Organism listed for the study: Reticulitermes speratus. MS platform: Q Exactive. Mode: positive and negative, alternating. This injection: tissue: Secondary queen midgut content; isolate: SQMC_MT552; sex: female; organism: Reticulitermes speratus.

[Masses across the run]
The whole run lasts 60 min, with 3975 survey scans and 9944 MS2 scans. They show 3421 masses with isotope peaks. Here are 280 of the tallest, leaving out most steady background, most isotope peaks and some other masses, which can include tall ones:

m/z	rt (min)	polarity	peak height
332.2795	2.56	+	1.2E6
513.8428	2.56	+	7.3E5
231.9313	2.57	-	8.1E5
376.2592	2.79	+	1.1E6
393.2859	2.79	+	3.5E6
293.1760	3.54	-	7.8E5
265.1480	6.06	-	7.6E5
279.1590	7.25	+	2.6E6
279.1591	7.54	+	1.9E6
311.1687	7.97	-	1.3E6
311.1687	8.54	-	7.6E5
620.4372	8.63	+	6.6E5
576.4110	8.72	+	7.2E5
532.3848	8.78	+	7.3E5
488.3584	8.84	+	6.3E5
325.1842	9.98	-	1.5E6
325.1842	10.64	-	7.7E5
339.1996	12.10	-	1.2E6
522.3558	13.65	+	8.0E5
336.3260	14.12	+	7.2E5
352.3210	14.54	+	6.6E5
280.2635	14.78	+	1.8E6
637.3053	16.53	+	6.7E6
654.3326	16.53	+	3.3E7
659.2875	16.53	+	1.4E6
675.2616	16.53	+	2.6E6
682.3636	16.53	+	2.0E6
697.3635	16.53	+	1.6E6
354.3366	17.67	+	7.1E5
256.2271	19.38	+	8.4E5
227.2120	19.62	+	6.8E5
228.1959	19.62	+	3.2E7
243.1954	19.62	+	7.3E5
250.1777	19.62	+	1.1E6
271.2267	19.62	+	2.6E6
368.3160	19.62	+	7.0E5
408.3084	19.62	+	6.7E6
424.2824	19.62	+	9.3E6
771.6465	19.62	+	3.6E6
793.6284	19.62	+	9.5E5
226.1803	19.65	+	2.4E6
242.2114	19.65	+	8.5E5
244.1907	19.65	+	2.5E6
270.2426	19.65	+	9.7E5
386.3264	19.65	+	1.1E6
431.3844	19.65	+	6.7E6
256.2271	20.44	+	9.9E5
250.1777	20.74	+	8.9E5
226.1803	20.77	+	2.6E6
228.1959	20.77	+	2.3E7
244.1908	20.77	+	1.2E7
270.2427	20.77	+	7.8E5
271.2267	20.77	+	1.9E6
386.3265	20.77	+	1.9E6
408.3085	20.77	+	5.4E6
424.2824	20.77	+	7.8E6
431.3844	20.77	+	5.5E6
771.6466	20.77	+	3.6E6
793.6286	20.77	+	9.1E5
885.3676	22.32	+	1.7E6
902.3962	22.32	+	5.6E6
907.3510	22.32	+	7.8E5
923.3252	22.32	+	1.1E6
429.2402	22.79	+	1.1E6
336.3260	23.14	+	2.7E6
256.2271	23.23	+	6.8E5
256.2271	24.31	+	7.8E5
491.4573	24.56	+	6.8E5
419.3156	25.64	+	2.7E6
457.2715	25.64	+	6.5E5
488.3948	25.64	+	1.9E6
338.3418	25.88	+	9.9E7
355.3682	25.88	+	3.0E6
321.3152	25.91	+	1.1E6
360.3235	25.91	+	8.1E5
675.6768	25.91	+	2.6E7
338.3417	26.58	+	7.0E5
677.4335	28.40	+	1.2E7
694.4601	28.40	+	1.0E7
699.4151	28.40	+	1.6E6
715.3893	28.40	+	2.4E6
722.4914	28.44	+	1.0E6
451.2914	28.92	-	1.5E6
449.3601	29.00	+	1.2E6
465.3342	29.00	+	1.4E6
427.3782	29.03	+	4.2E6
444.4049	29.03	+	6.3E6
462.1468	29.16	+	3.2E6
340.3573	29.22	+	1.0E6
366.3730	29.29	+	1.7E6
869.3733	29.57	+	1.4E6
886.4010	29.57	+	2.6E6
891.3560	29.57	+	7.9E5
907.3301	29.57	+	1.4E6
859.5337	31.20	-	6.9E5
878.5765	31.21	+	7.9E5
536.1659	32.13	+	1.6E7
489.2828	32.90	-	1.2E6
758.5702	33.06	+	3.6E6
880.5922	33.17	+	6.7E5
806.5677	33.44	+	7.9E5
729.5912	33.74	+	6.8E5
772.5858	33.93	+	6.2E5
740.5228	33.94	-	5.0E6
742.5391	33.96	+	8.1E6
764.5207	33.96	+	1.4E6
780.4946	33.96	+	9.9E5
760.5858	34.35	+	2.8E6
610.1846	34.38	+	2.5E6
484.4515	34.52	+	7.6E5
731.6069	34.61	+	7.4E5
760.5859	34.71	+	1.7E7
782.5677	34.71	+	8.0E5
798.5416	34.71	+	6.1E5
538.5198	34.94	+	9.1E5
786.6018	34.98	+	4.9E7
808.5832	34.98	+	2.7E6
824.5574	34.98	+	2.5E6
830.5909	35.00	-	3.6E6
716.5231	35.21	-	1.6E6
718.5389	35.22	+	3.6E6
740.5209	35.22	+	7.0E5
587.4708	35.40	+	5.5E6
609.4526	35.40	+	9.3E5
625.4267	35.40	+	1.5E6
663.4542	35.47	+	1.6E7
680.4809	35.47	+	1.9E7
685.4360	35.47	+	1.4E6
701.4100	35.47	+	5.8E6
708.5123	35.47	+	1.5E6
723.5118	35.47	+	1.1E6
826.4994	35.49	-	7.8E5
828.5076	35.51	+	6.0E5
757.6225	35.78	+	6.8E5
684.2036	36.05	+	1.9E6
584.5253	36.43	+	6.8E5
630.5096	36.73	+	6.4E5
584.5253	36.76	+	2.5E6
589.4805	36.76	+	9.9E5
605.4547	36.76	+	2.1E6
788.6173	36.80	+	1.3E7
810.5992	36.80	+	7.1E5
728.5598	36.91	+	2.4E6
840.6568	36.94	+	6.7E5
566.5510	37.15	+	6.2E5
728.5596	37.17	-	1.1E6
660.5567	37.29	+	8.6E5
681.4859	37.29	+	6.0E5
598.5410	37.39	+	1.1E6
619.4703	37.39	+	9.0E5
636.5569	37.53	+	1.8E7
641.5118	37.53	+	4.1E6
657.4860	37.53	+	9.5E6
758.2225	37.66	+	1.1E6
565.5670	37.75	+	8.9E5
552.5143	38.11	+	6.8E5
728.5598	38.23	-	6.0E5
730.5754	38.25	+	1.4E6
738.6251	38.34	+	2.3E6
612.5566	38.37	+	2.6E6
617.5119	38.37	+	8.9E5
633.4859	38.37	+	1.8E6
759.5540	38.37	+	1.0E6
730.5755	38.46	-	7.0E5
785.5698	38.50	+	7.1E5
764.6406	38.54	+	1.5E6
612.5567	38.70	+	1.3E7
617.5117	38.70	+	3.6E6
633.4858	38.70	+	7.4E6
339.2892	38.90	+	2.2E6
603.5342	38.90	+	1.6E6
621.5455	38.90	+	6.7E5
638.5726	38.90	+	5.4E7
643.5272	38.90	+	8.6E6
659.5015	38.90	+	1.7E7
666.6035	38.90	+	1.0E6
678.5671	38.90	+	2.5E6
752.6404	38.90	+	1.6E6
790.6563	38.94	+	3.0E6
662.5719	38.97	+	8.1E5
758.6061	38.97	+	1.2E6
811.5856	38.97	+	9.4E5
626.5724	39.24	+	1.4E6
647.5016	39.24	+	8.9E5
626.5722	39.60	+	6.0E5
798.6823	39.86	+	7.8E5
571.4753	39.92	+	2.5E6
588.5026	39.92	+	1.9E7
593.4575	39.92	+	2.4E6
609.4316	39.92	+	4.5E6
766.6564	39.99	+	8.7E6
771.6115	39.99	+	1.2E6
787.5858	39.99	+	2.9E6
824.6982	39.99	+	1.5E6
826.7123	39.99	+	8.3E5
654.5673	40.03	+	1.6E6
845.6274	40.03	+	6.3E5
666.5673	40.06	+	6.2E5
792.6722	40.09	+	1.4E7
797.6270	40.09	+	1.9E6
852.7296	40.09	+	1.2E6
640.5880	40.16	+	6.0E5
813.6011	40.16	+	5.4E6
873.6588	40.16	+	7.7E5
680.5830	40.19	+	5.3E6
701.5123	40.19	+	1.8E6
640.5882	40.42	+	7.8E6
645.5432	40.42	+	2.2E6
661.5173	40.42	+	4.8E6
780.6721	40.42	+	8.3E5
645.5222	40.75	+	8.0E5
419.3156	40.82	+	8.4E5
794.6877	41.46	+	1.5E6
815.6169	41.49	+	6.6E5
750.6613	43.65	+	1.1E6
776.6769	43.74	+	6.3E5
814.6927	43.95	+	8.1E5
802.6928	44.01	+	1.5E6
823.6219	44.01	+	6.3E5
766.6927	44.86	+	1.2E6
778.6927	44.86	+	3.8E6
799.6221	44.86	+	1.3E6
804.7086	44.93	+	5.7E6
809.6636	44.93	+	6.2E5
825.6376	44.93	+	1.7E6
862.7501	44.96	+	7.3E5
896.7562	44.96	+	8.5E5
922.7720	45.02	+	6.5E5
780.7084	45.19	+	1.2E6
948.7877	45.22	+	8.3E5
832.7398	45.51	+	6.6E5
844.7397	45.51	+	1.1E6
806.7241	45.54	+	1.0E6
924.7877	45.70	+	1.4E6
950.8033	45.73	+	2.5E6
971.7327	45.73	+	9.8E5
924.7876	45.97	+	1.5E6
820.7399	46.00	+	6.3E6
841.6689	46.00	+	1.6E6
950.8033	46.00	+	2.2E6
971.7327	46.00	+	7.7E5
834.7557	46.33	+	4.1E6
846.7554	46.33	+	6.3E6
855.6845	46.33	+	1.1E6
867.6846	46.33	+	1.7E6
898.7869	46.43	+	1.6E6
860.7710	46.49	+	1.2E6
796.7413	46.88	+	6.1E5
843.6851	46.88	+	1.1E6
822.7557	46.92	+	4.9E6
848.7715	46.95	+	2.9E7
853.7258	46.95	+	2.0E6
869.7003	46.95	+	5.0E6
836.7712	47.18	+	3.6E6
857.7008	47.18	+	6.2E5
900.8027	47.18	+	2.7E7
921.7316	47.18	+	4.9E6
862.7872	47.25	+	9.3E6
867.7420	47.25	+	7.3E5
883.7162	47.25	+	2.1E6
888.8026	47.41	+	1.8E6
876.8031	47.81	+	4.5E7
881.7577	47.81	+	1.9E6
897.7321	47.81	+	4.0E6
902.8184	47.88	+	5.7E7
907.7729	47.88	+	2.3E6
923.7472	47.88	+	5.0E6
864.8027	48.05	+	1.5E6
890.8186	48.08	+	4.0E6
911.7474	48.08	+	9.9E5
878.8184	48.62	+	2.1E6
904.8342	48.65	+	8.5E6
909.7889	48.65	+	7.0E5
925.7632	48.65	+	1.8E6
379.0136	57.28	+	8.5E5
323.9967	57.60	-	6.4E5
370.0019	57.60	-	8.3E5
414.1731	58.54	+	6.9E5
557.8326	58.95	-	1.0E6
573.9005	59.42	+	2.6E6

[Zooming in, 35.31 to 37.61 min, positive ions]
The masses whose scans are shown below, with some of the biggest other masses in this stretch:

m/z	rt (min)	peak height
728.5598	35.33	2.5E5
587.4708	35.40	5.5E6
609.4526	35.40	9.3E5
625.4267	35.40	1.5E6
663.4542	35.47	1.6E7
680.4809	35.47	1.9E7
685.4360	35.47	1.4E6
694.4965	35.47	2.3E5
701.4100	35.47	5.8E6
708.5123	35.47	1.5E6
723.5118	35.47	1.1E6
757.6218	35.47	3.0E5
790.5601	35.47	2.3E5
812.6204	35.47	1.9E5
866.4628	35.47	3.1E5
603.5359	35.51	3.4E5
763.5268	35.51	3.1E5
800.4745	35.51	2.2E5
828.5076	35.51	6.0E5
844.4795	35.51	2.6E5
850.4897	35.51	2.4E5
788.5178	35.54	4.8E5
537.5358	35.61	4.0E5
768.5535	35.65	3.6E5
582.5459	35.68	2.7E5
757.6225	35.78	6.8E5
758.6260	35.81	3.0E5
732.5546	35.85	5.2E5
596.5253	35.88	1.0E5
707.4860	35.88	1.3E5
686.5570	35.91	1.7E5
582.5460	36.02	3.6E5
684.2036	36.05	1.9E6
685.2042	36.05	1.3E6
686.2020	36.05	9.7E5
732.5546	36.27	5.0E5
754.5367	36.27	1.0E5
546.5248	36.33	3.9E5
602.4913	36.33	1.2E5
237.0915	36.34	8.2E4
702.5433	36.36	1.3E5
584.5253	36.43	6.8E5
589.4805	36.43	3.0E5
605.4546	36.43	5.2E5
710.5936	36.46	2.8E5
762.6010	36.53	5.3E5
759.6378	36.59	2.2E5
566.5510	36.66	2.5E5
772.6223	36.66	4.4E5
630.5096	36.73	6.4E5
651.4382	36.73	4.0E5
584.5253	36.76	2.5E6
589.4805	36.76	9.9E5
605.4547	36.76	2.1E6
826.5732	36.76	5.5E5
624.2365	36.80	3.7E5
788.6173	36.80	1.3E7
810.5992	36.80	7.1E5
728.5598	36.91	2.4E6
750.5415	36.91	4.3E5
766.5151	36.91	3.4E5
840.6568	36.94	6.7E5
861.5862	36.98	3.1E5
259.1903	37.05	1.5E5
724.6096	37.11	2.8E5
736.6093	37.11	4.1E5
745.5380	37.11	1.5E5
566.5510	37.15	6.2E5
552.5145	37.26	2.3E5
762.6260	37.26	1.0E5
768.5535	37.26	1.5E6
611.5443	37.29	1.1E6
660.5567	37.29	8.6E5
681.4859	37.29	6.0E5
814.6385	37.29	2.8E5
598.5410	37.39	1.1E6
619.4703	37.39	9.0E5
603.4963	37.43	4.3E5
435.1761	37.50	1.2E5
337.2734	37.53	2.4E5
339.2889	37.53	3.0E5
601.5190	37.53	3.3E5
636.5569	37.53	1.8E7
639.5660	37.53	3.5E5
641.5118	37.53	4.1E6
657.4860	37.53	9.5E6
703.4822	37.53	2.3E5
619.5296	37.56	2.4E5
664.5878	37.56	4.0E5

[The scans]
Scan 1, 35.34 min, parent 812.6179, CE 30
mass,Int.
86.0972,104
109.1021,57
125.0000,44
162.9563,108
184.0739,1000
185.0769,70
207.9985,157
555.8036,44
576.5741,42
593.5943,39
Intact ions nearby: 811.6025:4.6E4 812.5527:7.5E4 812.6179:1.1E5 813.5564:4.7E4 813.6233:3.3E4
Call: PC 38:3, C46H86NO8P, [M+H]+; phosphatidylcholine by its class-specific fragments.
Peak assignments:
- m/z 86.0972 C5H12N+
- m/z 109.1021 C8H13+
- m/z 125.0000 C2H6O4P+
- m/z 184.0739 C5H15NO4P+
- m/z 576.5741 C38H74NO2+

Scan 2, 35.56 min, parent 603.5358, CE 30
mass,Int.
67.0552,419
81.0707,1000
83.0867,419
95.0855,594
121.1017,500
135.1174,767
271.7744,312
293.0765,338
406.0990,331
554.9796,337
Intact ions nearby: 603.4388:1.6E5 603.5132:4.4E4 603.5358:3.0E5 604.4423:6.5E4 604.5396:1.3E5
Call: Ion C39H71O4+, likely [M+H-H2O]+ of C39H72O5; structure open. (p = 0.88). Likely class: Glycerolipids. A better scan would help confirm this.
Peak assignments:
- m/z 67.0552 C5H7+
- m/z 81.0707 C6H9+
- m/z 83.0867 C6H11+
- m/z 95.0855 C7H11+
- m/z 121.1017 C9H13+
- m/z 135.1174 C10H15+

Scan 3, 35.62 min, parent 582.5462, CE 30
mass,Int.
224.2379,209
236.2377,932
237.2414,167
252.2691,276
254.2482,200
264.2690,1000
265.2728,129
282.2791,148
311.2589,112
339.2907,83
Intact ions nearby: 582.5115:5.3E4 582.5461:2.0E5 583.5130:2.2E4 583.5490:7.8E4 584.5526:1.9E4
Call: Ion C36H72NO4+, likely [M+H]+ of C36H71NO4; structure open. (p = 0.97). Likely class: Sphingolipids.
Peak assignments:
- m/z 224.2379 C15H30N+
- m/z 236.2377 C16H30N+
- m/z 252.2691 C17H34N+
- m/z 254.2482 C16H32NO+
- m/z 264.2690 C18H34N+
- m/z 282.2791 C18H36NO+
- m/z 311.2589 C19H35O3+
- m/z 339.2907 C21H39O3+

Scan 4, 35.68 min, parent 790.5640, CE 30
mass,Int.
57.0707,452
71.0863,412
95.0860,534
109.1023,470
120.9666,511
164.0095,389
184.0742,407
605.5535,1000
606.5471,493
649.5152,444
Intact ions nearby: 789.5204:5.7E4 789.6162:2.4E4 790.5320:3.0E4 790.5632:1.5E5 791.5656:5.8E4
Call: No annotation.

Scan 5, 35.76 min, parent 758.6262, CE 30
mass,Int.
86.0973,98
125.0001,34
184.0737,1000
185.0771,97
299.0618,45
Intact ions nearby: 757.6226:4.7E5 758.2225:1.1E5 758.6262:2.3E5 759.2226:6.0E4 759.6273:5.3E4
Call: Likely the lipid SM 38:2;O2 (C43H85N2O6P, [M+H]+). What was isolated is the M+1 isotope of that ion. (p = 0.83)

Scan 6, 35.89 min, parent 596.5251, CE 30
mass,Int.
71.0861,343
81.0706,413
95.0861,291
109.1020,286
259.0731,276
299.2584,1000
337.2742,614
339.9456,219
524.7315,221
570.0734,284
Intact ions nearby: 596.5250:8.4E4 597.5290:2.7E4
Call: Tentative composition C36H70NO5+.
Peak assignments:
- m/z 71.0861 C5H11+
- m/z 81.0706 C6H9+
- m/z 95.0861 C7H11+
- m/z 109.1020 C8H13+
- m/z 299.2584 C18H35O3+
- m/z 337.2742 C21H37O3+

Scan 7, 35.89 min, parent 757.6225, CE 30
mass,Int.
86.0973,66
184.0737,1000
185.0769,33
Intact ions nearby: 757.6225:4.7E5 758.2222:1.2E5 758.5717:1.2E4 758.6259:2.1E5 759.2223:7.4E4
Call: SM 38:2;O2, C43H85N2O6P, [M+H]+; sphingomyelin by its class-specific fragments.
Peak assignments:
- m/z 86.0973 C5H12N+
- m/z 184.0737 C5H15NO4P+

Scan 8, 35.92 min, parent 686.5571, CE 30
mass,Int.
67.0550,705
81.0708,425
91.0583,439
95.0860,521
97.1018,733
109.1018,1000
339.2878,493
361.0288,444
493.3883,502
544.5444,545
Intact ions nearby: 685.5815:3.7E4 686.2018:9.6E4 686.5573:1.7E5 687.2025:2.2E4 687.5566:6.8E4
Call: Tentative composition C39H76NO8+. (p = 0.71).
Peak assignments:
- m/z 67.0550 C5H7+
- m/z 81.0708 C6H9+
- m/z 95.0860 C7H11+
- m/z 97.1018 C7H13+
- m/z 109.1018 C8H13+

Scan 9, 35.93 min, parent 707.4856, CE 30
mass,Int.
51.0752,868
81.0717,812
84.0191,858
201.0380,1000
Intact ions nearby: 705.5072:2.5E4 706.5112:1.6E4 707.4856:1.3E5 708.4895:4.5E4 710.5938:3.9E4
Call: Tentative composition C39H72KO8+. Another ion of the same compound would help confirm this. Much of the strong signal is not assigned to this ion.

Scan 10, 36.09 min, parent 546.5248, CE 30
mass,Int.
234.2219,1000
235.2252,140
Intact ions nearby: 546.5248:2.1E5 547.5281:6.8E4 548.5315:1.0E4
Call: The ion is C36H68NO2+. A better scan would help confirm this. (p = 0.93).
Peak assignments:
- m/z 234.2219 C16H28N+

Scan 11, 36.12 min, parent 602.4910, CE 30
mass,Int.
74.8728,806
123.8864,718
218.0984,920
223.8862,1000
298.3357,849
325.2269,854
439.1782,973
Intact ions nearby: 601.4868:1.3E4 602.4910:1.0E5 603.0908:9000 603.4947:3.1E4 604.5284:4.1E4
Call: Tentative composition C36H69KNO3+. Another ion of the same compound would help confirm this. Much of the strong signal is not assigned to this ion.

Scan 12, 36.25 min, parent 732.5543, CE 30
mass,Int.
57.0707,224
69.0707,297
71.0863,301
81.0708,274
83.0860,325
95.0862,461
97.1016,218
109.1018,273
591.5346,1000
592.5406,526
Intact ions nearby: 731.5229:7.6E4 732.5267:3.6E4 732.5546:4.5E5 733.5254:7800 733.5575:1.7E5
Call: phosphatidylethanolamine; PE 35:1; C40H78NO8P; [M+H]+.
Peak assignments:
- m/z 57.0707 C4H9+
- m/z 69.0707 C5H9+
- m/z 71.0863 C5H11+
- m/z 81.0708 C6H9+
- m/z 83.0860 C6H11+
- m/z 95.0862 C7H11+
- m/z 97.1016 C7H13+
- m/z 109.1018 C8H13+

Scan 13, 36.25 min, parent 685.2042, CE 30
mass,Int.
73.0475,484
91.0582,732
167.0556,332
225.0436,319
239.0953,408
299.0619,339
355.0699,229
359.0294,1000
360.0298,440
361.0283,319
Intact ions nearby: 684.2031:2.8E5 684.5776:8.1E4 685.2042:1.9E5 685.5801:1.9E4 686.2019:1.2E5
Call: Reads as siloxane background ion. (p = 0.95)

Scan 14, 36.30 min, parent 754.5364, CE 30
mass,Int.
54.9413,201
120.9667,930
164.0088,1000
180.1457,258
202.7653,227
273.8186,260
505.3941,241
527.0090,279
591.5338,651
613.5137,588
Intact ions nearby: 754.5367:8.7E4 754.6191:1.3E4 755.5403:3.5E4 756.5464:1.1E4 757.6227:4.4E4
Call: Elutes with scan 12, and together they fit one molecule, C40H78NO8P, as [M+H]+ there and [M+Na]+ here. The ion is then C40H78NNaO8P+.

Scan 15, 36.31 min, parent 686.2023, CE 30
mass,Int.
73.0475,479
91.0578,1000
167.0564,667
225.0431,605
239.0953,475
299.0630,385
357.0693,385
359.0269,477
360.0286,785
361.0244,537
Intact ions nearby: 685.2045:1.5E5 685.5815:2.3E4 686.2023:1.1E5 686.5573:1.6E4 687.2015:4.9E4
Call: Reads as siloxane background ion. (p = 0.95)

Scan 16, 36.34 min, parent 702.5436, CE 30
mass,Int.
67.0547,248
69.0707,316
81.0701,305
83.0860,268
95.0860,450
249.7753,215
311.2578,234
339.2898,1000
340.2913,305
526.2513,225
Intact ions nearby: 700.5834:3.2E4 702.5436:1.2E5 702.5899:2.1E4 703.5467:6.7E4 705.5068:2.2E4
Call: Tentative composition C39H77NO7P+. (p = 0.74). Likely class: Glycerophospholipids.
Peak assignments:
- m/z 67.0547 C5H7+
- m/z 69.0707 C5H9+
- m/z 81.0701 C6H9+
- m/z 83.0860 C6H11+
- m/z 95.0860 C7H11+
- m/z 339.2898 C21H39O3+

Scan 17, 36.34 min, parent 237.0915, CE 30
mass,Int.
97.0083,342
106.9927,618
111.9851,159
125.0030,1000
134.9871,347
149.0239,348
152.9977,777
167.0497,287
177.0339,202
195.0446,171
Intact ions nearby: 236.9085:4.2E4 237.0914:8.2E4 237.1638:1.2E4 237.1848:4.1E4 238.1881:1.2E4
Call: No annotation. The spectrum may be mixed.

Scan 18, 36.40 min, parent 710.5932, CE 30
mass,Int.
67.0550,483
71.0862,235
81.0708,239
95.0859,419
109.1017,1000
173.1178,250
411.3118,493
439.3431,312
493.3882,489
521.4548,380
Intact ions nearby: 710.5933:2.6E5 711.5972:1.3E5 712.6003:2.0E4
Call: Tentative composition C42H80NO7+.
Peak assignments:
- m/z 67.0550 C5H7+
- m/z 71.0862 C5H11+
- m/z 81.0708 C6H9+
- m/z 95.0859 C7H11+
- m/z 109.1017 C8H13+
- m/z 173.1178 C9H17O3+
- m/z 411.3118 C24H43O5+
- m/z 439.3431 C26H47O5+

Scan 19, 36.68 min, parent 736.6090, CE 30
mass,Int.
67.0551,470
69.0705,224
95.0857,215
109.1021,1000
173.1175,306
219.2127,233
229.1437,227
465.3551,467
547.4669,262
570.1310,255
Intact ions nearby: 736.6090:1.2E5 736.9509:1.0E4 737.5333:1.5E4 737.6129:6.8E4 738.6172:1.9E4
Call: Unassigned.

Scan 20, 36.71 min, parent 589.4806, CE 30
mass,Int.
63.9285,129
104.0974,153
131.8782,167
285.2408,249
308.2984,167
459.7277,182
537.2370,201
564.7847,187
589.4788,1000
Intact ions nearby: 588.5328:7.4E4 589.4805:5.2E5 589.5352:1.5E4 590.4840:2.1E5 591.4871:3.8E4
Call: The ion is C35H66NaO5+. Another ion of the same compound would help confirm this.

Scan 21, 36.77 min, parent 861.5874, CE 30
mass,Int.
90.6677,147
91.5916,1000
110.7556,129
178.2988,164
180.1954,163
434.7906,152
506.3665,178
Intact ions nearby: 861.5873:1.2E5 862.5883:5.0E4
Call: Tentative composition C48H86KO10+. Another ion of the same compound would help confirm this. Much of the strong signal is not assigned to this ion.

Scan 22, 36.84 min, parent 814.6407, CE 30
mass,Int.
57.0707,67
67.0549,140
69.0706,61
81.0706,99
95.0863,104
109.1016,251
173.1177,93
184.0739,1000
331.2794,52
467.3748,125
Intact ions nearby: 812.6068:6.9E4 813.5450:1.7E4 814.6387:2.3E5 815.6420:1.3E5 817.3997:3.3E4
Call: Not annotated.

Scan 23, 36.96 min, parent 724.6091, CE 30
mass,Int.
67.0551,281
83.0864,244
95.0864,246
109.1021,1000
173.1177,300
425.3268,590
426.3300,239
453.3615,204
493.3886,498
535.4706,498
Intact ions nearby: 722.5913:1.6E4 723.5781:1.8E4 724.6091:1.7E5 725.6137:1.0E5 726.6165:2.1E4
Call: Unknown.

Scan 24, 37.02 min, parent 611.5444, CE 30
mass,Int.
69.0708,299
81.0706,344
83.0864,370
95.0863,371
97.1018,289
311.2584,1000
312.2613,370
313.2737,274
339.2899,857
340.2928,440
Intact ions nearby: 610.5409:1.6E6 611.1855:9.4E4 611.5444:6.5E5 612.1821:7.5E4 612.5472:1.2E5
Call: Tentative composition C37H72NO5+.

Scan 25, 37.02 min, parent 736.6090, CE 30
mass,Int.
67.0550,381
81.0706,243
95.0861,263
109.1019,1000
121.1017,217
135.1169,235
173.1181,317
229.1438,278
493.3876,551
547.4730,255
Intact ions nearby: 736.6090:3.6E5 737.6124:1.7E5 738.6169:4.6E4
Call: Unassigned.

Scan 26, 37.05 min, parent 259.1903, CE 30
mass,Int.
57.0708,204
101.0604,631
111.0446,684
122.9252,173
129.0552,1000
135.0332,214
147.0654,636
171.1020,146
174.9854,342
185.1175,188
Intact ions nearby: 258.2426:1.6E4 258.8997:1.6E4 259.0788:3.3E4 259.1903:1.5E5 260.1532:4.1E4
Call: [M+H]+ of C14H26O4; best candidate, uncertain: dibutyladipate, CCCCOC(=O)CCCCC(=O)OCCCC. (p = 0.54). Likely class: Fatty Acyls.
Peak assignments:
- m/z 57.0708 C4H9+
- m/z 101.0604 C5H9O2+ loss of C9H18O2
- m/z 111.0446 C6H7O2+
- m/z 129.0552 C6H9O3+ loss of C8H18O
- m/z 147.0654 C6H11O4+ loss of C8H16
- m/z 171.1020 C9H15O3+ loss of C5H12O
- m/z 185.1175 C10H17O3+ loss of C4H10O
Structure candidates for C14H26O4 [M+H]+, most likely first:
- dibutyladipate, CCCCOC(=O)CCCCC(=O)OCCCC: 0.54
- Diisobutyl adipate, CC(C)COC(=O)CCCCC(=O)OCC(C)C: 0.19
- something else: 0.27

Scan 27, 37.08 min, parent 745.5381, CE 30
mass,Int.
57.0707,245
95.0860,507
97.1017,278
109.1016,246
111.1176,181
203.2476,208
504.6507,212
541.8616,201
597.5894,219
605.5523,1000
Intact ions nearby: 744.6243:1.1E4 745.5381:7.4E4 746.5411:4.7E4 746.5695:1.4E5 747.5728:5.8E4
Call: Tentative composition C41H78O9P+.
Peak assignments:
- m/z 57.0707 C4H9+
- m/z 95.0860 C7H11+
- m/z 97.1017 C7H13+
- m/z 109.1016 C8H13+
- m/z 111.1176 C8H15+
- m/z 605.5523 C39H73O4+ loss of C2H5O5P

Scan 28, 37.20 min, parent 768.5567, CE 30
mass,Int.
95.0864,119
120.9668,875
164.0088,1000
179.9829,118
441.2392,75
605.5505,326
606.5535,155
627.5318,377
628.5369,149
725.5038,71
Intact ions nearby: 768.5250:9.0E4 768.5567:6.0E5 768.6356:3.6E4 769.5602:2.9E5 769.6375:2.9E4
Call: Not annotated.

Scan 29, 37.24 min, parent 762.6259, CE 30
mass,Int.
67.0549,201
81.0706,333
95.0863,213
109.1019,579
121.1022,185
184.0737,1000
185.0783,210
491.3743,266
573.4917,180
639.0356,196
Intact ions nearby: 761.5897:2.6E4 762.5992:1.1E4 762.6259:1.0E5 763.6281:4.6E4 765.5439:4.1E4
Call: No confident match or formula.

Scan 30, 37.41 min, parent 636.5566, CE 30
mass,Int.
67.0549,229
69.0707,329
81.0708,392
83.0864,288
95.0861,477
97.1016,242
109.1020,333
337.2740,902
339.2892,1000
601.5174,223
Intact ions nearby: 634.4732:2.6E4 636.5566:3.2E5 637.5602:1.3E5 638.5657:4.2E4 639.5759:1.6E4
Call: Level 3: DG 18:1_18:2 | C39H70O5 | [M+NH4]+.
Peak assignments:
- m/z 67.0549 C5H7+
- m/z 69.0707 C5H9+
- m/z 81.0708 C6H9+
- m/z 83.0864 C6H11+
- m/z 95.0861 C7H11+
- m/z 97.1016 C7H13+
- m/z 109.1020 C8H13+
- m/z 337.2740 C21H37O3+

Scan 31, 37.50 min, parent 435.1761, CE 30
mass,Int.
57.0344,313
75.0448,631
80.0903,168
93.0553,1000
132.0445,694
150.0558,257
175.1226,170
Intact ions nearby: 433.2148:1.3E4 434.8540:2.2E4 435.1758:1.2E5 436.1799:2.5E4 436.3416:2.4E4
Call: Tentative composition C21H27N2O8+. (p = 0.63).
Peak assignments:
- m/z 57.0344 C3H5O+
- m/z 75.0448 C3H7O2+
- m/z 93.0553 C3H9O3+
- m/z 132.0445 C8H6NO+
- m/z 150.0558 C8H8NO2+
- m/z 175.1226 C11H15N2+
Structure candidates for C21H26N2O8 [M+H]+, most likely first:
- O=C(Nc1ccc(Cc2ccc(NC(=O)OCC(O)CO)cc2)cc1)OCC(O)CO (in silico): 0.18
- something else: 0.82

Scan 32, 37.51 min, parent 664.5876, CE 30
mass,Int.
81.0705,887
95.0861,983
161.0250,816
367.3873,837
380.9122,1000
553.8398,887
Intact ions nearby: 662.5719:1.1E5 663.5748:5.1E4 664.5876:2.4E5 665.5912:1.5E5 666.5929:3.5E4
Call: Tentative composition C41H78NO5+. Much of the strong signal is not assigned to this ion.

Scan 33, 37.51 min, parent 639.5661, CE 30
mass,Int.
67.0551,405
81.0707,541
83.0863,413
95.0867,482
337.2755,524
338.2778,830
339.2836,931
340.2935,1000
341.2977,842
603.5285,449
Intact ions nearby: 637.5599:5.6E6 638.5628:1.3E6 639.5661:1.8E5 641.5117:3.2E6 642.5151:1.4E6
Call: No confident match or formula.

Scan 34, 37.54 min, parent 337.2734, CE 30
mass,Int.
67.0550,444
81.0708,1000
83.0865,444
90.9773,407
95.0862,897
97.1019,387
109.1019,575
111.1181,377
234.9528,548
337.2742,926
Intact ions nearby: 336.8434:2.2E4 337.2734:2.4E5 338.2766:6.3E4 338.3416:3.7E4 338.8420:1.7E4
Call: Elutes with scan 30, whose fragments include this mass, so it may be a piece formed before the scan. From this scan alone: Tentative composition C21H37O3+. (p = 0.85).
Peak assignments:
- m/z 67.0550 C5H7+
- m/z 81.0708 C6H9+
- m/z 83.0865 C6H11+
- m/z 95.0862 C7H11+
- m/z 97.1019 C7H13+
- m/z 109.1019 C8H13+
- m/z 111.1181 C8H15+
- m/z 337.2742 C21H37O3+ precursor

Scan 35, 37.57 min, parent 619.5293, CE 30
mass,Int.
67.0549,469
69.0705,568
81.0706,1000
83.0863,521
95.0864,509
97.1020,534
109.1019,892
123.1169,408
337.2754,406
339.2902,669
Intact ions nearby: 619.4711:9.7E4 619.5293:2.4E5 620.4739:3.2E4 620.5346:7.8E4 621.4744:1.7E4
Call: Appears at about the same time as scan 30, and together they fit one molecule, C39H70O5, as [M+NH4]+ there and [M+H]+ here. So this ion is probably C39H71O5+.
Peak assignments:
- m/z 67.0549 C5H7+
- m/z 69.0705 C5H9+
- m/z 81.0706 C6H9+
- m/z 83.0863 C6H11+
- m/z 95.0864 C7H11+
- m/z 97.1020 C7H13+
- m/z 109.1019 C8H13+
- m/z 123.1169 C9H15+
- m/z 337.2754 C21H37O3+
- m/z 339.2902 C21H39O3+

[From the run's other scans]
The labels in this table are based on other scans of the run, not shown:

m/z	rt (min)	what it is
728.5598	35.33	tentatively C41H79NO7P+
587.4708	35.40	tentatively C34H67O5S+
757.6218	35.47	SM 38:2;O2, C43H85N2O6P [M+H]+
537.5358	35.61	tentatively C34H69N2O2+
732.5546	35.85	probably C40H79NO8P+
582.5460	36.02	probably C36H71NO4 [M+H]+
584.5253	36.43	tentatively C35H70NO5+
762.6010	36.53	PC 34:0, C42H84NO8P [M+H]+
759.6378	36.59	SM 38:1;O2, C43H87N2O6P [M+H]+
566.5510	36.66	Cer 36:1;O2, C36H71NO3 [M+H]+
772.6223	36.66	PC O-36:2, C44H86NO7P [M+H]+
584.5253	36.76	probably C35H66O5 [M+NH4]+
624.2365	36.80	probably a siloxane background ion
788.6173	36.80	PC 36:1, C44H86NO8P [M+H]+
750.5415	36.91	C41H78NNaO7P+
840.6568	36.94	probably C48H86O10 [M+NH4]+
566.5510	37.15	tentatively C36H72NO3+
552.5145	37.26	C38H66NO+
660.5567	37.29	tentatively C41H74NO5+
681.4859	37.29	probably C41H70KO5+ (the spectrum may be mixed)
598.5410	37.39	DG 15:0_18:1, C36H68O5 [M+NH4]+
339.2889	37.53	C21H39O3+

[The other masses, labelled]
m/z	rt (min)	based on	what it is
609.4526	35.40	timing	probably [M+Na]+ of the molecule that gives 587.4708 (tentatively C34H66O5S)
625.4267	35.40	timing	probably [M+K]+ of the molecule that gives 587.4708 (tentatively C34H66O5S)
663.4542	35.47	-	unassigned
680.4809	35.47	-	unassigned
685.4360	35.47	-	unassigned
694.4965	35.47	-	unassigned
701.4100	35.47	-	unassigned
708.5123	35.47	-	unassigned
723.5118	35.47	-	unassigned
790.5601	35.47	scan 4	unassigned
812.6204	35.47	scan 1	PC 38:3, C46H86NO8P [M+H]+
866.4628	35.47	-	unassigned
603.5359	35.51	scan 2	probably C39H72O5 [M+H-H2O]+
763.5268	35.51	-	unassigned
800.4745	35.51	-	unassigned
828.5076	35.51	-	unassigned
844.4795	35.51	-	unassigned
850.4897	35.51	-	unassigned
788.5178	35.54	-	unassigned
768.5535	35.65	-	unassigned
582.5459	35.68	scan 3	probably C36H71NO4 [M+H]+
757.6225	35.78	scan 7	SM 38:2;O2, C43H85N2O6P [M+H]+
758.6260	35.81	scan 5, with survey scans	probably an isotope peak of 757.6225
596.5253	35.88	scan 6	tentatively C36H70NO5+
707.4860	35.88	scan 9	tentatively C39H72KO8+ (the spectrum may be mixed)
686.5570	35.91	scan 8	tentatively C39H76NO8+
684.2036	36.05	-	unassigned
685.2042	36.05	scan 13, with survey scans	probably an isotope peak of 684.2036
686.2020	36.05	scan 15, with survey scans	probably an isotope peak of 684.2036
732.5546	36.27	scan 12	PE 35:1, C40H78NO8P [M+H]+
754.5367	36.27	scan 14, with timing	probably [M+Na]+ of the molecule that gives 732.5546 (PE 35:1)
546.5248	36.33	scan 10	probably C36H68NO2+
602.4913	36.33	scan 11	tentatively C36H69KNO3+ (the spectrum may be mixed)
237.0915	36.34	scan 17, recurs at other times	unassigned (perhaps background, or a peak's tail)
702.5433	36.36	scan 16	tentatively C39H77NO7P+
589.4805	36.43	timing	probably [M+Na]+ of the molecule that gives 584.5253 (tentatively C35H66O5)
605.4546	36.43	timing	probably [M+K]+ of the molecule that gives 584.5253 (tentatively C35H66O5)
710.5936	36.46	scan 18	tentatively C42H80NO7+
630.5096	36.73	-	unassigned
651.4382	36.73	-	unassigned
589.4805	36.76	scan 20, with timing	probably [M+Na]+ of the molecule that gives 584.5253 (C35H66O5)
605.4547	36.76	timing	probably [M+K]+ of the molecule that gives 584.5253 (C35H66O5)
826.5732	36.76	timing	probably [M+K]+ of the molecule that gives 788.6173 (PC 36:1)
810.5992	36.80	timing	probably [M+Na]+ of the molecule that gives 788.6173 (PC 36:1)
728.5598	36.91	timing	probably [M+H]+ of the molecule that gives 750.5415 (C41H78NO7P)
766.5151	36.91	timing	probably [M+K]+ of the molecule that gives 750.5415 (C41H78NO7P)
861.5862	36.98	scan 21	tentatively C48H86KO10+ (the spectrum may be mixed)
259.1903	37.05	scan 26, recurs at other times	tentatively dibutyladipate, C14H26O4 [M+H]+, usually a lab contaminant (perhaps background, or a peak's tail)
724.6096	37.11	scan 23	unassigned
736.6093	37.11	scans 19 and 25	unassigned
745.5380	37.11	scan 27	tentatively C41H78O9P+
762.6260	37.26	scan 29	unassigned
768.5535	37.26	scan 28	unassigned
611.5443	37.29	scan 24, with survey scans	probably an isotope peak of 610.5410
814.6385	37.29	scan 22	unassigned
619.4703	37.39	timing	probably [M+K]+ of the molecule that gives 598.5410 (DG 15:0_18:1)
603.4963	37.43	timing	probably [M+Na]+ of the molecule that gives 598.5410 (DG 15:0_18:1)
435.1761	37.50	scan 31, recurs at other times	tentatively C21H27N2O8+ (perhaps background, or a peak's tail)
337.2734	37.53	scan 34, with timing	C21H37O3+, probably an in-source fragment of the molecule that gives 636.5569 (DG 18:1_18:2)
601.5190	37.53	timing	probably [M+H-H2O]+ of the molecule that gives 636.5569 (DG 18:1_18:2)
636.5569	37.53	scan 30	DG 18:1_18:2, C39H70O5 [M+NH4]+
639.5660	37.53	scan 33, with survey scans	probably an isotope peak of 636.5569
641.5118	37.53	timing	probably [M+Na]+ of the molecule that gives 636.5569 (DG 18:1_18:2)
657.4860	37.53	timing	probably [M+K]+ of the molecule that gives 636.5569 (DG 18:1_18:2)
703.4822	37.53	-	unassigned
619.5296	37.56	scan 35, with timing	probably [M+H]+ of the molecule that gives 636.5569 (DG 18:1_18:2)
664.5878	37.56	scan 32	tentatively C41H78NO5+ (the spectrum may be mixed)

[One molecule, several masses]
- At 35.40 min, 3 masses probably come from one molecule, C34H66O5S: 587.4708 [M+H]+, 609.4526 [M+Na]+ and 625.4267 [M+K]+.
- At 36.27 min, 2 masses probably come from one molecule, PE 35:1 (C40H78NO8P): 732.5546 [M+H]+ and 754.5367 [M+Na]+.
- At 36.43 min, 3 masses probably come from one molecule, C35H66O5: 584.5253 [M+NH4]+, 589.4805 [M+Na]+ and 605.4546 [M+K]+.
- At 36.76 min, 3 masses probably come from one molecule, C35H66O5: 584.5253 [M+NH4]+, 589.4805 [M+Na]+ and 605.4547 [M+K]+.
- At 36.80 min, 3 masses probably come from one molecule, PC 36:1 (C44H86NO8P): 788.6173 [M+H]+, 810.5992 [M+Na]+ and 826.5732 [M+K]+.
- At 36.91 min, 3 masses probably come from one molecule, C41H78NO7P: 750.5415 [M+Na]+, 728.5598 [M+H]+ and 766.5151 [M+K]+.
- At 37.39 min, 3 masses probably come from one molecule, DG 15:0_18:1 (C36H68O5): 598.5410 [M+NH4]+, 603.4963 [M+Na]+ and 619.4703 [M+K]+.
- At 37.53 min, 6 masses probably come from one molecule, DG 18:1_18:2 (C39H70O5): 636.5569 [M+NH4]+, 619.5296 [M+H]+, 641.5118 [M+Na]+, 657.4860 [M+K]+, 601.5190 [M+H-H2O]+ and 337.2734 fragment.